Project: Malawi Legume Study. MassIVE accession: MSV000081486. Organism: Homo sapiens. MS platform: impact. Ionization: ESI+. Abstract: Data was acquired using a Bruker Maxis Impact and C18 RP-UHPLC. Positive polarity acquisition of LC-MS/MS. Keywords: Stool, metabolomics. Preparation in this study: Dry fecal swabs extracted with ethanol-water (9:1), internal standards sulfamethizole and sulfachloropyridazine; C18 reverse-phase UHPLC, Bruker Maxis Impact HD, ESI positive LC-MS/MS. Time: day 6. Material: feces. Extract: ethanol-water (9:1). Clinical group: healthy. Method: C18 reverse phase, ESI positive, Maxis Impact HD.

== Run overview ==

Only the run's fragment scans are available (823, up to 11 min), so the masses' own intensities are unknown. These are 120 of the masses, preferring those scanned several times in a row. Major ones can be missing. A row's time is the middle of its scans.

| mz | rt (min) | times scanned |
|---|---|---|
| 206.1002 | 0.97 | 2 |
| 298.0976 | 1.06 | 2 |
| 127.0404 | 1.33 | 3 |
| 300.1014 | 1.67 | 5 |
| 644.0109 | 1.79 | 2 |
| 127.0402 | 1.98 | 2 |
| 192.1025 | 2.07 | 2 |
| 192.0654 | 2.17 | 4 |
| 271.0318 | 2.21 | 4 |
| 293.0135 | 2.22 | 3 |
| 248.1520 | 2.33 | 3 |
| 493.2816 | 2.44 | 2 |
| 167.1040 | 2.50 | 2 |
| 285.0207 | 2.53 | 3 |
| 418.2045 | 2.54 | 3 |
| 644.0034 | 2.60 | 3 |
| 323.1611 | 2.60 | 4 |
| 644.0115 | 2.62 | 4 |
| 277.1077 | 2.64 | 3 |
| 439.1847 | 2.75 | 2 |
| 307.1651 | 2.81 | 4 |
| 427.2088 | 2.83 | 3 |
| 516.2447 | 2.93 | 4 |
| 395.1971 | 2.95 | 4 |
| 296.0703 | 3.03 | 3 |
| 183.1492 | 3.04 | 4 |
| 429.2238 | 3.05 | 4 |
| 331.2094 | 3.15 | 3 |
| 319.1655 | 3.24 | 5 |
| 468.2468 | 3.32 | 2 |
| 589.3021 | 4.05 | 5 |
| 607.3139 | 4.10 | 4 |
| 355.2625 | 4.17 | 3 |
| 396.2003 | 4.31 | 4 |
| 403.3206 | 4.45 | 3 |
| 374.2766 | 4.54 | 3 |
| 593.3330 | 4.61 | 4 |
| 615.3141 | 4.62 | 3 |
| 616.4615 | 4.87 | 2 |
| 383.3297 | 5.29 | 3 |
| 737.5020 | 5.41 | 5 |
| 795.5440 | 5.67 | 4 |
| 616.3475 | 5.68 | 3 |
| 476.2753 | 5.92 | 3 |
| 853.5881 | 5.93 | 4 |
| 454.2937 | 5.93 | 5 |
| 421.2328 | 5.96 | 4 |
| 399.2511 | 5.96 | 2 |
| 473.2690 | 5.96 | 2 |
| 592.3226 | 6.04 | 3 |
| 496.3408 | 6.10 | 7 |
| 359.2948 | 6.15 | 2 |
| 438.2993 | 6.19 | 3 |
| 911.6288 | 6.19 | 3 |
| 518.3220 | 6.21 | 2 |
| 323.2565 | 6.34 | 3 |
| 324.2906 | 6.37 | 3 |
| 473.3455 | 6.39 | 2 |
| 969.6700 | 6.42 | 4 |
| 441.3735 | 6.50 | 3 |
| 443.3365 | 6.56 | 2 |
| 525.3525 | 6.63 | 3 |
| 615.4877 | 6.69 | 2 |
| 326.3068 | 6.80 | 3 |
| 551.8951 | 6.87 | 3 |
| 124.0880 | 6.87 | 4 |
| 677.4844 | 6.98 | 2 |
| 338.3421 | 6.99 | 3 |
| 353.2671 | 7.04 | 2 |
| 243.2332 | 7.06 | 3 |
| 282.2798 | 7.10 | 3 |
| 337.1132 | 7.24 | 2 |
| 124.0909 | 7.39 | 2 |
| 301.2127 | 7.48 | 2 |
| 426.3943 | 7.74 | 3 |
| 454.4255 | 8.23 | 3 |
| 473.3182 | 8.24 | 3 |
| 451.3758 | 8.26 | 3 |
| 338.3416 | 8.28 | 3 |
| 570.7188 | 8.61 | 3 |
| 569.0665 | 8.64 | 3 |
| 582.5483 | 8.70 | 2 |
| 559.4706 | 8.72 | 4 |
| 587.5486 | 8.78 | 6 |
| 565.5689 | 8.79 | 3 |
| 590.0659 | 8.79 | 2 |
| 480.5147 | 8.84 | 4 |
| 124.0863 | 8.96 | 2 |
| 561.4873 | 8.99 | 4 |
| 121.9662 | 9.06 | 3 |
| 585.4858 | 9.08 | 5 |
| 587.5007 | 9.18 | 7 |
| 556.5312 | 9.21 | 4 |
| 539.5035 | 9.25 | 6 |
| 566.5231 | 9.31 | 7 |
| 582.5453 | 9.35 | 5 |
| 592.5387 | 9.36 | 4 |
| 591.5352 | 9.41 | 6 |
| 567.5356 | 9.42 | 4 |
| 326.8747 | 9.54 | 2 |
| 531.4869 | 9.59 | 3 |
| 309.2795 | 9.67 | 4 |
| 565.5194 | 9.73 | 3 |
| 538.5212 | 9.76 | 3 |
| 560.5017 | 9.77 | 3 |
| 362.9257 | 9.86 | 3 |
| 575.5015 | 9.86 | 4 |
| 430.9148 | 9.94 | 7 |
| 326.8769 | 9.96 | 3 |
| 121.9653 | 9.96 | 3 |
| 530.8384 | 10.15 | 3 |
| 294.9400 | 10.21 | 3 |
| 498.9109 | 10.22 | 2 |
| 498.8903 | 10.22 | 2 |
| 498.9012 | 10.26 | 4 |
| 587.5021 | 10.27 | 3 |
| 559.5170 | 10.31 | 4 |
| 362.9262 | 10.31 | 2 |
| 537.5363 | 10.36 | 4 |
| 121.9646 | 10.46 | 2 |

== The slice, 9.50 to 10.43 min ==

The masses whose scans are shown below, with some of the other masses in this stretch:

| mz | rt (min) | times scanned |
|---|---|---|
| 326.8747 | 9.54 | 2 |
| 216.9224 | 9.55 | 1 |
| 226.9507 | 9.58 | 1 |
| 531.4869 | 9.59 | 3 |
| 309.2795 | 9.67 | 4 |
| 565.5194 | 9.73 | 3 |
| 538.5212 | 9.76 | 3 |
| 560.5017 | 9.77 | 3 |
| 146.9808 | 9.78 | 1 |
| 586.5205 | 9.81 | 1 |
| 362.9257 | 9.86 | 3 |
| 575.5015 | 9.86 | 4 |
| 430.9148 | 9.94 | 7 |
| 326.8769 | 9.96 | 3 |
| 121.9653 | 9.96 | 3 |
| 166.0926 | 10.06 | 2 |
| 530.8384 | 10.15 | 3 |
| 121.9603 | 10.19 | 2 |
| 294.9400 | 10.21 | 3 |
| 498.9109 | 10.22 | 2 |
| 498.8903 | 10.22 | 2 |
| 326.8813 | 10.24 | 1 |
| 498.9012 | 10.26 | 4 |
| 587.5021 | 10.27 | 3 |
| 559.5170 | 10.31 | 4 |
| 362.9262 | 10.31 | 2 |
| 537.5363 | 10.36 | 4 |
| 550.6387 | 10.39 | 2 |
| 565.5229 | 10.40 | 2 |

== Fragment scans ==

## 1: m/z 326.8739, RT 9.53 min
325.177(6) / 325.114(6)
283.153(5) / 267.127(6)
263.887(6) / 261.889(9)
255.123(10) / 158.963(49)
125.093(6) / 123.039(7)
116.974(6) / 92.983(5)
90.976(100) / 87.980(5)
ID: Reads as inorganic or metal-containing ion. Estimated probability 0.80.

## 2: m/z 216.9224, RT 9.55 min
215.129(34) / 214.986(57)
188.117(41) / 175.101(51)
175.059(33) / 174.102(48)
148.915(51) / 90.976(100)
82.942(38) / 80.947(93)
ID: Tentative composition C5H4Cl3O3+. A better scan would help confirm this.

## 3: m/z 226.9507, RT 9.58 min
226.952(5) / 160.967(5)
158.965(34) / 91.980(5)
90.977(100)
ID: Reads as salt cluster ion. A better scan would help confirm this. Estimated probability 0.95.

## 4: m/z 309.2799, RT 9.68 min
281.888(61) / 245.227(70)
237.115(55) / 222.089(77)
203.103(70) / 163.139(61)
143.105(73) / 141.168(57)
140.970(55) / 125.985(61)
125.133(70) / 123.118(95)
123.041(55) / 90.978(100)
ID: Tentative composition C20H37O2+. A better scan would help confirm this.

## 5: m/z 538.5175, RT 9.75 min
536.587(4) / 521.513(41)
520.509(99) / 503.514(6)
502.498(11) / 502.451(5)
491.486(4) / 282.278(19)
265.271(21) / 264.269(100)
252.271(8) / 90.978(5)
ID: [M+H]+ of Cer 18:1;O2/16:0, C34H67NO3 (rule-based lipid annotation). Double-bond positions are not determined.
Peak assignments: 520.509 C34H66NO2+ (H2O lost); 502.498 C34H64NO+ (2 H2O lost); 491.486 C33H63O2+ (CH5NO lost); 282.278 C18H36NO+; 264.269 C18H34N+

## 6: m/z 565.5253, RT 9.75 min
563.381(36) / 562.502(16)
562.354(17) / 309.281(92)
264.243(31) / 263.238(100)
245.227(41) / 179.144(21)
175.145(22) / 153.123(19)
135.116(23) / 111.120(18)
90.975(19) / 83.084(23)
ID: Fragments with one fitting formula: 135.116 C10H15+. No confident formula. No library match.

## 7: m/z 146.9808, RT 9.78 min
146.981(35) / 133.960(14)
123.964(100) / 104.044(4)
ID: Reads as inorganic or metal-containing ion. Estimated probability 0.80.

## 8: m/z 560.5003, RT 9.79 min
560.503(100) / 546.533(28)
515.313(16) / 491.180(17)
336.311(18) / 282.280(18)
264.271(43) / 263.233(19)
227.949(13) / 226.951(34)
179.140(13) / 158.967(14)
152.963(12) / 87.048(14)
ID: Comes out with scan 5, and together they fit one molecule, C34H67NO3, as [M+H]+ there and [M+Na]+ here. Going by this scan only: Tentative composition C36H66NO3+. A better scan would help confirm this.

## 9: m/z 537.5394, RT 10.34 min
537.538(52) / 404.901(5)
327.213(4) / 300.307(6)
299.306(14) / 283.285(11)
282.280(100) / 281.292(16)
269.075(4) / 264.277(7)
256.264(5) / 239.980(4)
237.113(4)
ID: Tentatively N-[2-(hexadecanoylamino)ethyl]hexadecanamide, CCCCCCCCCCCCCCCC(=O)NCCNC(=O)CCCCCCCCCCCCCCC or a related isomer (C34H68N2O2, [M+H]+). A better scan would help confirm this. Estimated probability 0.53.
Peak assignments: 537.538 C34H69N2O2+ (precursor); 299.306 C18H39N2O+; 282.280 C18H36NO+; 256.264 C16H34NO+

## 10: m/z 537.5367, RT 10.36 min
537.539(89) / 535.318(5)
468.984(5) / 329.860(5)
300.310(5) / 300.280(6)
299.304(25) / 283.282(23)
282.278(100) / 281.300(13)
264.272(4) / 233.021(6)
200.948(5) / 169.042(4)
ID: Tentatively N-[2-(hexadecanoylamino)ethyl]hexadecanamide, CCCCCCCCCCCCCCCC(=O)NCCNC(=O)CCCCCCCCCCCCCCC or a related isomer (C34H68N2O2, [M+H]+). A better scan would help confirm this. Estimated probability 0.70.
Peak assignments: 537.539 C34H69N2O2+ (precursor); 299.304 C18H39N2O+; 282.278 C18H36NO+

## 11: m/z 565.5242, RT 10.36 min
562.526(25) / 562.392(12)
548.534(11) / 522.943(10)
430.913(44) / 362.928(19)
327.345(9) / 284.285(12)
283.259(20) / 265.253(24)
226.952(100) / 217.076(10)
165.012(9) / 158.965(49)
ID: Tentative composition C36H69O4+. A better scan would help confirm this. Some main peaks are unassigned, so the spectrum may be mixed.

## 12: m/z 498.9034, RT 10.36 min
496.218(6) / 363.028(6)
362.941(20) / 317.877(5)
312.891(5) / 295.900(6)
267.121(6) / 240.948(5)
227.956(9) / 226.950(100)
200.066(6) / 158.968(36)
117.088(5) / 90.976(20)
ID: Tentative composition C19H17Br2O2S2+. Estimated probability 0.57.
Ranked candidates for C19H16Br2O2S2 [M+H]+: 20% Cc1ccc2c(c1)S(Br)(OC(=O)S1(Br)C=Cc3ccc(C)cc31)C=C2; 80% other
Peak assignments: 312.891 C8H11Br2OS+ (C11H6OS lost)

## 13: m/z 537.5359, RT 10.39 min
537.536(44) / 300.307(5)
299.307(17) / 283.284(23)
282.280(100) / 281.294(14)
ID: Tentatively N-[2-(hexadecanoylamino)ethyl]hexadecanamide, CCCCCCCCCCCCCCCC(=O)NCCNC(=O)CCCCCCCCCCCCCCC or a related isomer (C34H68N2O2, [M+H]+). A better scan would help confirm this. Estimated probability 0.70.
Peak assignments: 537.536 C34H69N2O2+ (precursor); 299.307 C18H39N2O+; 282.280 C18H36NO+; 281.294 C18H37N2+

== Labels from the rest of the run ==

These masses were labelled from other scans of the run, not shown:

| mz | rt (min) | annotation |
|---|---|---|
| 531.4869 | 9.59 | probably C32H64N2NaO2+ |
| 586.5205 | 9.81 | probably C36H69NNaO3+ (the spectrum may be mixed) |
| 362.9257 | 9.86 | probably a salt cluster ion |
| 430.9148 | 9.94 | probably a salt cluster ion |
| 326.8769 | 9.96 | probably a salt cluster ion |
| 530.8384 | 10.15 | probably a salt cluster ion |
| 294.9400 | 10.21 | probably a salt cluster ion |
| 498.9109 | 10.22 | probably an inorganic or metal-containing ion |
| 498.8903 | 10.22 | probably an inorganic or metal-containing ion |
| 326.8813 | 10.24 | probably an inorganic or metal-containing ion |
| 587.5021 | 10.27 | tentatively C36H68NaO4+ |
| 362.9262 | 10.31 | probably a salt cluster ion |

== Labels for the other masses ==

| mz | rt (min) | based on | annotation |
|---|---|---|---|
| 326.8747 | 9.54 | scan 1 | probably an inorganic or metal-containing ion |
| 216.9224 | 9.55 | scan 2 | tentatively C5H4Cl3O3+ |
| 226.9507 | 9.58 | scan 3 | probably a salt cluster ion |
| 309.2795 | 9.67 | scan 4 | tentatively C20H37O2+ |
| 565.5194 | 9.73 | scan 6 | no label |
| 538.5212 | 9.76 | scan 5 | Cer 18:1;O2/16:0, C34H67NO3 [M+H]+ |
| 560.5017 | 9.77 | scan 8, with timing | tentatively C36H66NO3+, though it may just be [M+Na]+ of the molecule that gives 538.5212 (Cer 18:1;O2/16:0) |
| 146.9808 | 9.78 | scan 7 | probably an inorganic or metal-containing ion |
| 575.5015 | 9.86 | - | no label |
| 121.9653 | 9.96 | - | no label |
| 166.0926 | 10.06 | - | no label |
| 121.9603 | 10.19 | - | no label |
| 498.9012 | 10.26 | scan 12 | tentatively C19H17Br2O2S2+ |
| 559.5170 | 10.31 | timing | probably [M+Na]+ of the molecule that gives 537.5363 (tentatively N-[2-(hexadecanoylamino)ethyl]hexadecanamide or an isomer), usually a lab contaminant |
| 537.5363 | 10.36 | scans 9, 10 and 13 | tentatively N-[2-(hexadecanoylamino)ethyl]hexadecanamide or an isomer, C34H68N2O2 [M+H]+, usually a lab contaminant |
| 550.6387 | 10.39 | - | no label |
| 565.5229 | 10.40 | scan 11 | tentatively C36H69O4+ (the spectrum may be mixed) |

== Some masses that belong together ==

- At 10.36 min, 2 masses probably come from one molecule, tentatively N-[2-(hexadecanoylamino)ethyl]hexadecanamide or an isomer (C34H68N2O2), usually a lab contaminant: 537.5363 [M+H]+ and 559.5170 [M+Na]+.